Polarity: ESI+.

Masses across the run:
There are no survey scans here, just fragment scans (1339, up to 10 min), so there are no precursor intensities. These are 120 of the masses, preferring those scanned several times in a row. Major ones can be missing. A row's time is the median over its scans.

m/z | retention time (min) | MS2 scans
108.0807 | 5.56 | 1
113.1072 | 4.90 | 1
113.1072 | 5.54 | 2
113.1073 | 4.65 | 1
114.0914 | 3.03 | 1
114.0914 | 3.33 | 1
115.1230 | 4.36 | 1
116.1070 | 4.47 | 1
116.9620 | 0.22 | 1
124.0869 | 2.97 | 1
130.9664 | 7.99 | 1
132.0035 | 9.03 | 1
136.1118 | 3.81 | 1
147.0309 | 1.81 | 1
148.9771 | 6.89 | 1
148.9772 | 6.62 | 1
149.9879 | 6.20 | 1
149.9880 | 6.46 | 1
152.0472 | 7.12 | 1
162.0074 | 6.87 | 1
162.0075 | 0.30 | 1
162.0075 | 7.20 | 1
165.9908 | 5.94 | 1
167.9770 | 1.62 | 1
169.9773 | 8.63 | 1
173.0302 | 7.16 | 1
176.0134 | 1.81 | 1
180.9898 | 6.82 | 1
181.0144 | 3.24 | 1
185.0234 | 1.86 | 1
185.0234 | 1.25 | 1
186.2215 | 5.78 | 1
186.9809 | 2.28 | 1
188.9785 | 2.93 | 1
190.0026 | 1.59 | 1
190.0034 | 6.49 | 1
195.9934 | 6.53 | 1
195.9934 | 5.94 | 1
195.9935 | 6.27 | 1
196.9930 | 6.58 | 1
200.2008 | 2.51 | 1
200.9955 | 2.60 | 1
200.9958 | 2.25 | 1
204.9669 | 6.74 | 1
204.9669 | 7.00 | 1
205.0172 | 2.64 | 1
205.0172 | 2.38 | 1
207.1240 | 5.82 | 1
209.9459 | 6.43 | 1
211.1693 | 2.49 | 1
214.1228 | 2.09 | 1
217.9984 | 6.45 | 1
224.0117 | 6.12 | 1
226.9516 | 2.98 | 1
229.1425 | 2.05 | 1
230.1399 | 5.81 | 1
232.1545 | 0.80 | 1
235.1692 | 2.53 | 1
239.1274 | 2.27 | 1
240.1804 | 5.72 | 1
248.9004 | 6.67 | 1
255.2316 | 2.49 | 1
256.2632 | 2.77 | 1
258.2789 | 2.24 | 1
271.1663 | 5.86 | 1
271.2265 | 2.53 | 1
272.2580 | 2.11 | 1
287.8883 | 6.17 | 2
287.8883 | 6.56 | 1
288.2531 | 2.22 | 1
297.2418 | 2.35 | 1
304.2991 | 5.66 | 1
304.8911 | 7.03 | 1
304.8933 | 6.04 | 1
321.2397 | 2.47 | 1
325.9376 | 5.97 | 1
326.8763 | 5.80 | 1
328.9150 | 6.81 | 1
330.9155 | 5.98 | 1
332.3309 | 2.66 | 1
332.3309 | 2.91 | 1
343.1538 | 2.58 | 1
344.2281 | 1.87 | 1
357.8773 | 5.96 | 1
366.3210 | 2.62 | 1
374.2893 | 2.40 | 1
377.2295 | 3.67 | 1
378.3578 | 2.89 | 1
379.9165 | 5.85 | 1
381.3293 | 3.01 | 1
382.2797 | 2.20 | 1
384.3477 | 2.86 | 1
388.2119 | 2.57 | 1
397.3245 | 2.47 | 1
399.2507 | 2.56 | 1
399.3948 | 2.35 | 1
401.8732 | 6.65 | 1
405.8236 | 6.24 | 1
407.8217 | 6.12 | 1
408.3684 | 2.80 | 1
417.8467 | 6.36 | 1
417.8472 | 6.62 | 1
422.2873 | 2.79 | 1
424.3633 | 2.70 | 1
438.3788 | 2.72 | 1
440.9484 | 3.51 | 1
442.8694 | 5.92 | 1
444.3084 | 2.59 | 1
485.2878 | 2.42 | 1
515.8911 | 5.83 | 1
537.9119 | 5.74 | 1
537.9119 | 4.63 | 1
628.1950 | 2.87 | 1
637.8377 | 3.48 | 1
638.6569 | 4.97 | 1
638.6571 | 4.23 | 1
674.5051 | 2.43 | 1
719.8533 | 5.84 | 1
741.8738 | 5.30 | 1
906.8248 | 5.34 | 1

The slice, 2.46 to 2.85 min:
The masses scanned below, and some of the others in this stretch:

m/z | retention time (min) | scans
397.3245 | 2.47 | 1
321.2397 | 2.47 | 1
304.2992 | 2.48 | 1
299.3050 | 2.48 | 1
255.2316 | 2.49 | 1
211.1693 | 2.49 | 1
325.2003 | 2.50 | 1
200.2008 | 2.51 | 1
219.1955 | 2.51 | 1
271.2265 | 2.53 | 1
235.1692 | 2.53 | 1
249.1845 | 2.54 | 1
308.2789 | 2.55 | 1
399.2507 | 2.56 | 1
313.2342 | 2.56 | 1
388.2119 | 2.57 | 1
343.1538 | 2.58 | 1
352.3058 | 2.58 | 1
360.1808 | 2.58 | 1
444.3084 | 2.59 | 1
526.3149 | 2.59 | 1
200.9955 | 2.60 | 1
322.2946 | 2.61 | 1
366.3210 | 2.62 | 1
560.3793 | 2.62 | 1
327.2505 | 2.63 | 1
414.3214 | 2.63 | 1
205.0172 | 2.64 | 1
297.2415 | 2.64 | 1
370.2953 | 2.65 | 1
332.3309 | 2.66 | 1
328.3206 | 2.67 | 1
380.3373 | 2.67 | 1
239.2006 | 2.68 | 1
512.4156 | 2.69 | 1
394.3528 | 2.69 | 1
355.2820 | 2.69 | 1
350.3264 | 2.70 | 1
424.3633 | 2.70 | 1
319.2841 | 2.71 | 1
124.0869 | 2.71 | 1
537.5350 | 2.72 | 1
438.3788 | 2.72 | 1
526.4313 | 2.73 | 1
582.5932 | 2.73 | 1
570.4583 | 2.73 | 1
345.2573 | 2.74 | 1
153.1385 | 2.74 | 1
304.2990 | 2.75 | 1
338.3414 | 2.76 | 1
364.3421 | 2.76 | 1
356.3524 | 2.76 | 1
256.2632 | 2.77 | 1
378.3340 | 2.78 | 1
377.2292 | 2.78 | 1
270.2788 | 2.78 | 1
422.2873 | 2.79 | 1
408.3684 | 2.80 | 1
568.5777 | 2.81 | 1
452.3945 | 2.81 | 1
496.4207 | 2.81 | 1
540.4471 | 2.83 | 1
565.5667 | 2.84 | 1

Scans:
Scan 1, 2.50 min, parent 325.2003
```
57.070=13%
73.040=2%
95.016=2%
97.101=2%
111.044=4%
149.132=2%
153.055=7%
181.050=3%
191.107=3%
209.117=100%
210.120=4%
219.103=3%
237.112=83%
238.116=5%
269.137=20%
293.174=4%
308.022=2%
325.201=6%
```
C18H29O5+; most likely C18H28O5 as [M+H]+. No structure assigned. Estimated probability 0.82.
Peaks:
  325.201 precursor
  269.137 C14H21O5+ (C4H8 lost)
  237.112 C13H17O4+ (C5H12O lost)
  209.117 C12H17O3+ (C6H12O2 lost)
  153.055 C8H9O3+ (C10H20O2 lost)
  57.070 C4H9+

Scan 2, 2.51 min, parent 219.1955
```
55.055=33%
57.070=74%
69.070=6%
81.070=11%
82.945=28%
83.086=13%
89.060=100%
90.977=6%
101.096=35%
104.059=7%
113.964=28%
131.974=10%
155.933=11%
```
[M+H]+ of C12H26O3; best candidate, uncertain: 1-[2-(2-butoxyethoxy)ethoxy]butane, CCCCOCCOCCOCCCC. Estimated probability 0.68.
Ranked candidates for C12H26O3 [M+H]+:
  68% 1-[2-(2-butoxyethoxy)ethoxy]butane, CCCCOCCOCCOCCCC
  32% something else
Peaks:
  101.096 C6H13O+ (C6H14O2 lost)
  83.086 C6H11+
  81.070 C6H9+
  69.070 C5H9+
  57.070 C4H9+ (C8H18O3 lost)
  55.055 C4H7+

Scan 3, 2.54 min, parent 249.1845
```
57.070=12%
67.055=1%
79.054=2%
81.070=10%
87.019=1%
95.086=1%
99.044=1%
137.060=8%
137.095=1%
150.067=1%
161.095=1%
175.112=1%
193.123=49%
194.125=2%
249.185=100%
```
Likely 3',5'-Bis(tert-butyl)-4'-hydroxyacetophenone, CC(=O)c1cc(C(C)(C)C)c(O)c(C(C)(C)C)c1 (C16H24O2, [M+H]+). Estimated probability 0.74.
Ranked candidates for C16H24O2 [M+H]+:
  74% 3',5'-Bis(tert-butyl)-4'-hydroxyacetophenone, CC(=O)c1cc(C(C)(C)C)c(O)c(C(C)(C)C)c1
  3% 1-(3,5-ditert-butyl-2-hydroxyphenyl)ethanone, CC(=O)c1cc(C(C)(C)C)cc(C(C)(C)C)c1O
  3% 7-tert-butyl-2,2,8-trimethyl-3,4-dihydrochromen-6-ol, Cc1c2c(cc(O)c1C(C)(C)C)CCC(C)(C)O2
  20% something else
Peaks:
  249.185 precursor
  193.123 C12H17O2+ (C4H8 lost)
  137.060 C8H9O2+ (C8H16 lost)
  81.070 C6H9+ (C10H16O2 lost)
  57.070 C4H9+ (C12H16O2 lost)

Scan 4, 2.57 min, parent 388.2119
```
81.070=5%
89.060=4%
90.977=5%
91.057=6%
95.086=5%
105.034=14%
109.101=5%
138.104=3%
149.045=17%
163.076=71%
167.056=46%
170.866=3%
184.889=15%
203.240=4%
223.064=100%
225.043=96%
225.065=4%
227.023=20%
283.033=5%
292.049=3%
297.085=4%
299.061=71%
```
Reads as siloxane background ion. Estimated probability 0.95.

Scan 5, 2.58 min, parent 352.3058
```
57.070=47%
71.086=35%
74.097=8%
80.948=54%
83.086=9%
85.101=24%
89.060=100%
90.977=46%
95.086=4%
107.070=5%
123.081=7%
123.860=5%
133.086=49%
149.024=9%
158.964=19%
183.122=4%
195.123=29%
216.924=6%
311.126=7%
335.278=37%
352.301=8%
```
[M+NH4]+ of C18H38O5; a weak lead is 2-[2-[2-(2-decoxyethoxy)ethoxy]ethoxy]ethanol, CCCCCCCCCCOCCOCCOCCOCCO or something close to it. Estimated probability 0.61. Class: Organooxygen compounds.
Peaks:
  335.278 C18H39O5+ (NH3 lost)
  195.123 C8H19O5+ (C10H23N lost)
  123.081 C8H11O+
  107.070 C4H11O3+
  95.086 C7H11+
  85.101 C6H13+
  83.086 C6H11+
  71.086 C5H11+
  57.070 C4H9+

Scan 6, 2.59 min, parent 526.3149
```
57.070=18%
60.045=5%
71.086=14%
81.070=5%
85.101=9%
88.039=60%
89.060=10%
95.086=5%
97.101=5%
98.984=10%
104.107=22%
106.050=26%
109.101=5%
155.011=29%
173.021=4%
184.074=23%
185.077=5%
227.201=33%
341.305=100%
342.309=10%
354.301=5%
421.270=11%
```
A weak lead: LPS 18:0, C24H48NO9P, [M+H]+. Estimated probability 0.92.
Peaks:
  421.270 C21H42O6P+ (C3H7NO3 lost)
  354.301 C21H40NO3+ (C3H9O6P lost)
  341.305 C21H41O3+ (C3H8NO6P lost)
  227.201 C14H27O2+
  184.074 C5H15NO4P+
  173.021 C3H10O6P+
  155.011 C3H8O5P+
  109.101 C8H13+
  106.050 C3H8NO3+
  104.107 C5H14NO+
  98.984 H4O4P+
  97.101 C7H13+
  95.086 C7H11+
  89.060 C4H9O2+
  88.039 C3H6NO2+
  85.101 C6H13+
  81.070 C6H9+
  71.086 C5H11+
  60.045 C2H6NO+
  57.070 C4H9+

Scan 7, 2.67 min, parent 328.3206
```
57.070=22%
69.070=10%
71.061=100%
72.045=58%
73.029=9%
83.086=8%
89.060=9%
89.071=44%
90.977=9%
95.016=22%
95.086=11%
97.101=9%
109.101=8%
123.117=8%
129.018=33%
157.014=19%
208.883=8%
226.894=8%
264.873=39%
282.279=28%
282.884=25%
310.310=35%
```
Ion formula probably C20H42NO2+. Some main peaks are unassigned, so the spectrum may be mixed.

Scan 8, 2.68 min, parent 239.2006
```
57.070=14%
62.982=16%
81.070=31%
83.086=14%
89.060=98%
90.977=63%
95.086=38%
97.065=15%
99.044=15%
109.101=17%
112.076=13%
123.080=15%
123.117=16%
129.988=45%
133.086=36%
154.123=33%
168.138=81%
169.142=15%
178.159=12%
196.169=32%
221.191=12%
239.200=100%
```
Ion formula C15H27O2+; adduct and structure open.

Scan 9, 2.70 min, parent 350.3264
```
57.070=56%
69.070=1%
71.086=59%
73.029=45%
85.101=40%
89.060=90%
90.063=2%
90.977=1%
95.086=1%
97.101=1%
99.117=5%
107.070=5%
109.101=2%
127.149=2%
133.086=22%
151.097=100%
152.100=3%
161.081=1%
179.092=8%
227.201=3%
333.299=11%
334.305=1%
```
[M+NH4]+ of C19H40O4; a weak lead is 2-[2-(2-tridecoxyethoxy)ethoxy]ethanol, CCCCCCCCCCCCCOCCOCCOCCO or something close to it. Estimated probability 0.52. Class: Organooxygen compounds.
Ranked candidates for C19H40O4 [M+NH4]+:
  35% 2-[2-(2-tridecoxyethoxy)ethoxy]ethanol, CCCCCCCCCCCCCOCCOCCOCCO
  7% 2-[2-[2-(11-methyldodecoxy)ethoxy]ethoxy]ethanol, CC(C)CCCCCCCCCCOCCOCCOCCO
  58% something else
Peaks:
  333.299 C19H41O4+ (NH3 lost)
  151.097 C6H15O4+ (C13H29N lost)
  107.070 C4H11O3+
  99.117 C7H15+
  85.101 C6H13+
  73.029 C3H5O2+
  71.086 C5H11+
  57.070 C4H9+

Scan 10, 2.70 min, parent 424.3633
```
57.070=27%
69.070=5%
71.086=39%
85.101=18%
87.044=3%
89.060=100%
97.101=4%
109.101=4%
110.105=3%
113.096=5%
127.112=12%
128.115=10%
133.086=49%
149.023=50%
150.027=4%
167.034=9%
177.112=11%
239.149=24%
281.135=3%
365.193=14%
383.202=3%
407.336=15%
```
[M+NH4]+ of C22H46O6; a weak lead is Laureth-5, CCCCCCCCCCCCOCCOCCOCCOCCOCCO or something close to it. Estimated probability 0.58. Class: Organooxygen compounds.
Peaks:
  407.336 C22H47O6+ (NH3 lost)
  239.149 C10H23O6+ (C12H27N lost)
  127.112 C8H15O+
  113.096 C7H13O+
  97.101 C7H13+
  85.101 C6H13+
  71.086 C5H11+
  69.070 C5H9+
  57.070 C4H9+

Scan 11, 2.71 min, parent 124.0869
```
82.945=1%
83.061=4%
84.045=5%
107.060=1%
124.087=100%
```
Ion formula C6H10N3+; adduct and structure open.

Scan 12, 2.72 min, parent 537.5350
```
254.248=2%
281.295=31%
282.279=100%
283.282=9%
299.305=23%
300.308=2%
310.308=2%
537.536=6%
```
[M+H]+ of C34H68N2O2; a weak lead is N-[2-(hexadecanoylamino)ethyl]hexadecanamide, CCCCCCCCCCCCCCCC(=O)NCCNC(=O)CCCCCCCCCCCCCCC or something close to it. Estimated probability 0.51. Class: Fatty Acyls.
Ranked candidates for C34H68N2O2 [M+H]+:
  40% N-[2-(hexadecanoylamino)ethyl]hexadecanamide, CCCCCCCCCCCCCCCC(=O)NCCNC(=O)CCCCCCCCCCCCCCC
  60% something else
Peaks:
  537.536 precursor
  299.305 C18H39N2O+
  282.279 C18H36NO+
  281.295 C18H37N2+

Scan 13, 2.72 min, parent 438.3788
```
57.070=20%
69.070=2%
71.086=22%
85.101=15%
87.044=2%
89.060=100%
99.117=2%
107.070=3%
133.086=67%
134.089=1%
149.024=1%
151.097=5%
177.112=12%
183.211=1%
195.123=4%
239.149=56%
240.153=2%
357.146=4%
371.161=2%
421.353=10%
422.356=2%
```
C23H52NO6+; most likely C23H48O6 as [M+NH4]+. No structure assigned. Estimated probability 0.88.
Ranked candidates for C23H48O6 [M+NH4]+:
  13% 2-[2-[2-[2-(2-tridecoxyethoxy)ethoxy]ethoxy]ethoxy]ethanol, CCCCCCCCCCCCCOCCOCCOCCOCCOCCO
  8% CCCCCCCCCCCC(C)OCCOCCOCCOCCOCCO (in silico)
  3% CCCCCCCC(CCCCC)OCCOCCOCCOCCOCCO
  76% something else
Peaks:
  421.353 C23H49O6+ (NH3 lost)
  239.149 C10H23O6+ (C13H29N lost)
  151.097 C6H15O4+
  85.101 C6H13+
  71.086 C5H11+
  57.070 C4H9+

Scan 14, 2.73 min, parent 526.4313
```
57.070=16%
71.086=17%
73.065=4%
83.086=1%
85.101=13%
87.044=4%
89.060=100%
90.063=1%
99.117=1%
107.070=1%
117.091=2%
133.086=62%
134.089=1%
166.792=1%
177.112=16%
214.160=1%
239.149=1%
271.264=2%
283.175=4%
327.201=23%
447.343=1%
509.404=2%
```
[M+NH4]+ of C27H56O8; a weak lead is CCCCCCCCCCCCCOCCOCCOCCOCCOCCOCCOCCO or something close to it. Estimated probability 0.70. Class: Organooxygen compounds.
Peaks:
  327.201 C14H31O8+ (C13H29N lost)
  283.175 C12H27O7+
  85.101 C6H13+
  71.086 C5H11+
  57.070 C4H9+

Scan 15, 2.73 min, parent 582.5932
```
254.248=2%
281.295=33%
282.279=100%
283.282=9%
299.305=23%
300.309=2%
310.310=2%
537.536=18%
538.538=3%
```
[M+NH4]+ of C36H72N2O2; a weak lead is N-[2-(hexadecanoylamino)ethyl]octadecanamide, CCCCCCCCCCCCCCCCCC(=O)NCCNC(=O)CCCCCCCCCCCCCCC or something close to it. Estimated probability 0.51.
Ranked candidates for C36H72N2O2 [M+NH4]+:
  42% N-[2-(hexadecanoylamino)ethyl]octadecanamide, CCCCCCCCCCCCCCCCCC(=O)NCCNC(=O)CCCCCCCCCCCCCCC
  58% something else
Peaks:
  537.536 C34H69N2O2+ (C2H7N lost)
  299.305 C18H39N2O+
  282.279 C18H36NO+
  281.295 C18H37N2+

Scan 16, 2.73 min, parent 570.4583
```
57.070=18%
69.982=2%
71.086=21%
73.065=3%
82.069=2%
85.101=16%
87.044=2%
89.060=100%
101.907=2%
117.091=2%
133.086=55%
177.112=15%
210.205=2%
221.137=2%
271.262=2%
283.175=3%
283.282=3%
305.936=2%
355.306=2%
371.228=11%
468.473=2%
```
[M+NH4]+ of C29H60O9; a weak lead is CCCCCCCCCCCCCOCCOCCOCCOCCOCCOCCOCCOCCO or something close to it. Estimated probability 0.53.
Ranked candidates for C29H60O9 [M+NH4]+:
  44% CCCCCCCCCCCCCOCCOCCOCCOCCOCCOCCOCCOCCO
  5% CC(C)CCCCCCCCCCOCCOCCOCCOCCOCCOCCOCCOCCO
  4% CCCCCCCCCCCC(C)OCCOCCOCCOCCOCCOCCOCCOCCO
  47% something else
Peaks:
  371.228 C16H35O9+ (C13H29N lost)
  177.112 C8H17O4+
  133.086 C6H13O3+
  89.060 C4H9O2+
  85.101 C6H13+
  71.086 C5H11+
  57.070 C4H9+

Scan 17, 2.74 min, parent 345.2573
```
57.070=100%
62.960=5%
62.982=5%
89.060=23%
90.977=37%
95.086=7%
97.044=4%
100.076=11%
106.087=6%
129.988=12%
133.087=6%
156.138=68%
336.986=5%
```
Ion formula probably C17H34N3O4+. The selected precursor is its M+1 isotope peak. Estimated probability 0.71.

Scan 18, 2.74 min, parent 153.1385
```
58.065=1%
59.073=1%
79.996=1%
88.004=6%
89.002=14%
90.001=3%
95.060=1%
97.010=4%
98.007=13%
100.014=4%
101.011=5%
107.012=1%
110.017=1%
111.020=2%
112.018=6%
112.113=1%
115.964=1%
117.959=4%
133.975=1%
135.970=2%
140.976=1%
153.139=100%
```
Ion formula probably C9H17N2+. A better scan would help confirm this.

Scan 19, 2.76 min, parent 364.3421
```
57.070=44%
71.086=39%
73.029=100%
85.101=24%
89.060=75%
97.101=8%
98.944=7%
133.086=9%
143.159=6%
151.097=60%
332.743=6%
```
[M+NH4]+ of C20H42O4; a weak lead is 2-[2-(2-tetradecoxyethoxy)ethoxy]ethanol, CCCCCCCCCCCCCCOCCOCCOCCO or something close to it. Estimated probability 0.52. Class: Organooxygen compounds.
Ranked candidates for C20H42O4 [M+NH4]+:
  43% 2-[2-(2-tetradecoxyethoxy)ethoxy]ethanol, CCCCCCCCCCCCCCOCCOCCOCCO
  57% something else
Peaks:
  151.097 C6H15O4+
  97.101 C7H13+
  85.101 C6H13+
  73.029 C3H5O2+
  71.086 C5H11+
  57.070 C4H9+

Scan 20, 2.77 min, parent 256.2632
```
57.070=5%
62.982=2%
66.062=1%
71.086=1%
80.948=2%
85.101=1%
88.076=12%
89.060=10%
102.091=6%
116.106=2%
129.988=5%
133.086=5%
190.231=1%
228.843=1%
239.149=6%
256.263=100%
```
Likely Palmitamide, CCCCCCCCCCCCCCCC(N)=O or a close isomer (C16H33NO, [M+H]+).

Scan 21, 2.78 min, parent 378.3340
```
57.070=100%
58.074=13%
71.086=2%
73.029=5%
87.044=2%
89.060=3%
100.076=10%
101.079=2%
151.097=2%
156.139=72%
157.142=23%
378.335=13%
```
C22H45NNaO2+; most likely C22H45NO2 as [M+Na]+. No structure assigned. Another ion of the same compound would help confirm this. Estimated probability 0.87.
Peaks:
  378.335 precursor
  156.139 C9H18NO+
  100.076 C5H10NO+
  73.029 C3H5O2+
  57.070 C4H9+

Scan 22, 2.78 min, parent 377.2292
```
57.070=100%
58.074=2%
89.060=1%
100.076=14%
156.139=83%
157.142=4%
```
Candidate ion formulas, none certain: C17H33N2O7+, score 0.15.

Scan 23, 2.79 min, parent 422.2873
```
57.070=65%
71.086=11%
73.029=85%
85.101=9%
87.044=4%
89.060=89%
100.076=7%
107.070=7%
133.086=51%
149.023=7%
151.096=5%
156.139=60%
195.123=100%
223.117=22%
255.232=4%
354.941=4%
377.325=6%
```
Candidate ion formulas, none certain: C22H41NNaO5+, score 0.09.

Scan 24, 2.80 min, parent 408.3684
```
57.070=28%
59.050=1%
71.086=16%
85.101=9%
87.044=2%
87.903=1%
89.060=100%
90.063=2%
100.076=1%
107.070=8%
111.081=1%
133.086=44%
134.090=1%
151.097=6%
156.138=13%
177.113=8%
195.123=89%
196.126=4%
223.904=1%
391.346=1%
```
[M+NH4]+ of C22H46O5; a weak lead is 2-[2-[2-(2-tetradecoxyethoxy)ethoxy]ethoxy]ethanol, CCCCCCCCCCCCCCOCCOCCOCCOCCO or something close to it. Estimated probability 0.51. Class: Organooxygen compounds.
Ranked candidates for C22H46O5 [M+NH4]+:
  37% 2-[2-[2-(2-tetradecoxyethoxy)ethoxy]ethoxy]ethanol, CCCCCCCCCCCCCCOCCOCCOCCOCCO
  63% something else
Peaks:
  195.123 C8H19O5+
  156.138 C9H18NO+
  151.097 C6H15O4+
  107.070 C4H11O3+
  85.101 C6H13+
  71.086 C5H11+
  57.070 C4H9+

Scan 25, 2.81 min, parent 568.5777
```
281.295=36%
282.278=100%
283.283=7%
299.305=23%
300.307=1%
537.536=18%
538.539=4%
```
C35H74N3O2+; most likely C35H70N2O2 as [M+NH4]+. No structure assigned. Estimated probability 0.72.
Ranked candidates for C35H70N2O2 [M+NH4]+:
  36% N-[2-(hexadecanoylamino)ethyl]heptadecanamide, CCCCCCCCCCCCCCCCC(=O)NCCNC(=O)CCCCCCCCCCCCCCC
  64% something else
Peaks:
  537.536 C34H69N2O2+ (CH5N lost)
  299.305 C18H39N2O+
  282.278 C18H36NO+
  281.295 C18H37N2+

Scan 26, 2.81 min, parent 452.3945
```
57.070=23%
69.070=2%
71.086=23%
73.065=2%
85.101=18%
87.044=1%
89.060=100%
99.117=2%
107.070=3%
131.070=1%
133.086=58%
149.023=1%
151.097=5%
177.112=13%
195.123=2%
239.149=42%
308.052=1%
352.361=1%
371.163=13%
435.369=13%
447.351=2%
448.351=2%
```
[M+NH4]+ of C24H50O6; a weak lead is CCCCCCCCCCCCCCOCCOCCOCCOCCOCCO or something close to it. Estimated probability 0.52.
Ranked candidates for C24H50O6 [M+NH4]+:
  43% CCCCCCCCCCCCCCOCCOCCOCCOCCOCCO
  57% something else
Peaks:
  435.369 C24H51O6+ (NH3 lost)
  239.149 C10H23O6+
  151.097 C6H15O4+
  85.101 C6H13+
  71.086 C5H11+
  57.070 C4H9+

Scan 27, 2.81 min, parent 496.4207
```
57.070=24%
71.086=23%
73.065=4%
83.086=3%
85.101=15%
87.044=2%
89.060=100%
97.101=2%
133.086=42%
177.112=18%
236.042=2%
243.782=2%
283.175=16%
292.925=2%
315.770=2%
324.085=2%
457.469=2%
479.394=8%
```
[M+NH4]+ of C26H54O7; a weak lead is 3,6,9,12,15,18-Hexaoxadotriacontan-1-ol, CCCCCCCCCCCCCCOCCOCCOCCOCCOCCOCCO or something close to it. Estimated probability 0.53.
Ranked candidates for C26H54O7 [M+NH4]+:
  35% 3,6,9,12,15,18-Hexaoxadotriacontan-1-ol, CCCCCCCCCCCCCCOCCOCCOCCOCCOCCOCCO
  65% something else
Peaks:
  479.394 C26H55O7+ (NH3 lost)
  283.175 C12H27O7+
  85.101 C6H13+
  71.086 C5H11+
  57.070 C4H9+

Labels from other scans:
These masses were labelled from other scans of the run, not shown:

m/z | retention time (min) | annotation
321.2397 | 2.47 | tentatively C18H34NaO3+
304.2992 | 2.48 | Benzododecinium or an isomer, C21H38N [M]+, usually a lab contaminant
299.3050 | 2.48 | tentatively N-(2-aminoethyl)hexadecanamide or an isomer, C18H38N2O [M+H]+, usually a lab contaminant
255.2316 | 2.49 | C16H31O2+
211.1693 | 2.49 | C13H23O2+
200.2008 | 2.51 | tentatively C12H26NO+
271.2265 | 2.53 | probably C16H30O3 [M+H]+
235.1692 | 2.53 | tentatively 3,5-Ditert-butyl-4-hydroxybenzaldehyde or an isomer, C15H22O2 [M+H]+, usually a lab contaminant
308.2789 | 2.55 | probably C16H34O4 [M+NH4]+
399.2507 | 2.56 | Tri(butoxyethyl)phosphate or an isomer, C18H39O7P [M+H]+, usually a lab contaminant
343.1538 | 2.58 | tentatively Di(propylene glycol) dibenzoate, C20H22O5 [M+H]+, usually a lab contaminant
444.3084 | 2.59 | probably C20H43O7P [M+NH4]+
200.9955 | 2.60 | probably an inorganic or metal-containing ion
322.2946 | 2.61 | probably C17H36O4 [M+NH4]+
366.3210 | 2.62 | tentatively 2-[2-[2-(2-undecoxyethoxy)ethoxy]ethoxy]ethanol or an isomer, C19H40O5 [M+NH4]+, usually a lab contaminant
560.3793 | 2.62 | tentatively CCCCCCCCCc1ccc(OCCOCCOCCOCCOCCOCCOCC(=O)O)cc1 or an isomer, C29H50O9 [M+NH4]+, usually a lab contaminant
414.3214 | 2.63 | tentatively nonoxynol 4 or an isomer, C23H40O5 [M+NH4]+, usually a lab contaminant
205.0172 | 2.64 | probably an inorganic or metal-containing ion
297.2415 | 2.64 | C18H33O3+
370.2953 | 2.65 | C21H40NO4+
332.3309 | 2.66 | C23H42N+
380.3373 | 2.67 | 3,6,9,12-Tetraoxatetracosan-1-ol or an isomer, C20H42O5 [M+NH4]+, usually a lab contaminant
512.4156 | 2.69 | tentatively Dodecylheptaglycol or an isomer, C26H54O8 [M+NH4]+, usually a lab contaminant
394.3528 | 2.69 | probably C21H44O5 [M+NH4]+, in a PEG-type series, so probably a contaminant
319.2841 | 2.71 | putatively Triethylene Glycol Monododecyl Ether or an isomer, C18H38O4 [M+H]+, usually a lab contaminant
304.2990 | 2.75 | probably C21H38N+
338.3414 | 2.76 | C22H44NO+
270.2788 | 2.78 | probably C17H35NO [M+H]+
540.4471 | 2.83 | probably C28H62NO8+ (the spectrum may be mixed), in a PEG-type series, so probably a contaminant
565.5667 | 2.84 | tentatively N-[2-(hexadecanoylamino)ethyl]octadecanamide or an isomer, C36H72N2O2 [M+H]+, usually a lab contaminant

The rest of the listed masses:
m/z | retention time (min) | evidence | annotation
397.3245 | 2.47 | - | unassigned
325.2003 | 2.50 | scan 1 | probably C18H28O5 [M+H]+
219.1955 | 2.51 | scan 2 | tentatively 1-[2-(2-butoxyethoxy)ethoxy]butane, C12H26O3 [M+H]+, usually a lab contaminant
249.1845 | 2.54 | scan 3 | likely 3',5'-Bis(tert-butyl)-4'-hydroxyacetophenone, C16H24O2 [M+H]+, usually a lab contaminant
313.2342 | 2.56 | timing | probably [M+Na]+ of the molecule that gives 308.2789 (C16H34O4)
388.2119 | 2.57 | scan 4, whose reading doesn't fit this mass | unassigned
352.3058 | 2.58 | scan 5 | tentatively 2-[2-[2-(2-decoxyethoxy)ethoxy]ethoxy]ethanol or an isomer, C18H38O5 [M+NH4]+, usually a lab contaminant
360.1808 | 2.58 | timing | probably [M+NH4]+ of the molecule that gives 343.1538 (tentatively Di(propylene glycol) dibenzoate), usually a lab contaminant
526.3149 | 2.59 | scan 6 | tentatively LPS 18:0, C24H48NO9P [M+H]+
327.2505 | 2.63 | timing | probably [M+Na]+ of the molecule that gives 322.2946 (C17H36O4)
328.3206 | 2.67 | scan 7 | tentatively C20H42NO2+ (the spectrum may be mixed)
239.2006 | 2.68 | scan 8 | probably C15H27O2+
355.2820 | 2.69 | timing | probably [M+Na]+ of the molecule that gives 350.3264 (tentatively 2-[2-(2-tridecoxyethoxy)ethoxy]ethanol or an isomer), usually a lab contaminant
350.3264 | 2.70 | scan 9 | tentatively 2-[2-(2-tridecoxyethoxy)ethoxy]ethanol or an isomer, C19H40O4 [M+NH4]+, usually a lab contaminant
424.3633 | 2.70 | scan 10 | tentatively Laureth-5 or an isomer, C22H46O6 [M+NH4]+, usually a lab contaminant
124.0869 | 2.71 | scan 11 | probably C6H10N3+
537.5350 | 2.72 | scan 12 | tentatively N-[2-(hexadecanoylamino)ethyl]hexadecanamide or an isomer, C34H68N2O2 [M+H]+, usually a lab contaminant
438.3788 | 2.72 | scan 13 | probably C23H48O6 [M+NH4]+, in a PEG-type series, so probably a contaminant
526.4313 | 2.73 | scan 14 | tentatively CCCCCCCCCCCCCOCCOCCOCCOCCOCCOCCOCCO or an isomer, C27H56O8 [M+NH4]+, usually a lab contaminant
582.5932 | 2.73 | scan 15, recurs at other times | tentatively N-[2-(hexadecanoylamino)ethyl]octadecanamide or an isomer, C36H72N2O2 [M+NH4]+, usually a lab contaminant (perhaps background, or a peak's tail)
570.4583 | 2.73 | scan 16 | tentatively CCCCCCCCCCCCCOCCOCCOCCOCCOCCOCCOCCOCCO or an isomer, C29H60O9 [M+NH4]+, usually a lab contaminant
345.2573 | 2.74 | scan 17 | perhaps an isotope peak of C17H34N3O4+
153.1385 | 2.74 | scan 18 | tentatively C9H17N2+
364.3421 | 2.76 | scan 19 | tentatively 2-[2-(2-tetradecoxyethoxy)ethoxy]ethanol or an isomer, C20H42O4 [M+NH4]+, usually a lab contaminant
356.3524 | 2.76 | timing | probably [M+H]+ of the molecule that gives 378.3340 (C22H45NO2)
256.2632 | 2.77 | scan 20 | likely Palmitamide or an isomer, C16H33NO [M+H]+, usually a lab contaminant
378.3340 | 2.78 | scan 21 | probably C22H45NO2 [M+Na]+
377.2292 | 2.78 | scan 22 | unassigned
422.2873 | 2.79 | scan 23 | unassigned
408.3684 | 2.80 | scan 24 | tentatively 2-[2-[2-(2-tetradecoxyethoxy)ethoxy]ethoxy]ethanol or an isomer, C22H46O5 [M+NH4]+, usually a lab contaminant
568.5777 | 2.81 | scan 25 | probably C35H70N2O2 [M+NH4]+
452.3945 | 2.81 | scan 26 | tentatively CCCCCCCCCCCCCCOCCOCCOCCOCCOCCO or an isomer, C24H50O6 [M+NH4]+, usually a lab contaminant
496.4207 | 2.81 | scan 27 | tentatively 3,6,9,12,15,18-Hexaoxadotriacontan-1-ol or an isomer, C26H54O7 [M+NH4]+, usually a lab contaminant

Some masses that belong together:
- At 2.55 min, 2 masses probably come from one molecule, C16H34O4: 308.2789 [M+NH4]+ and 313.2342 [M+Na]+.
- At 2.58 min, 2 masses probably come from one molecule, tentatively Di(propylene glycol) dibenzoate (C20H22O5), usually a lab contaminant: 343.1538 [M+H]+ and 360.1808 [M+NH4]+.
- At 2.61 min, 2 masses probably come from one molecule, C17H36O4: 322.2946 [M+NH4]+ and 327.2505 [M+Na]+.
- At 2.70 min, 2 masses probably come from one molecule, tentatively 2-[2-(2-tridecoxyethoxy)ethoxy]ethanol or an isomer (C19H40O4), usually a lab contaminant: 350.3264 [M+NH4]+ and 355.2820 [M+Na]+.
- At 2.78 min, 2 masses probably come from one molecule, C22H45NO2: 378.3340 [M+Na]+ and 356.3524 [M+H]+.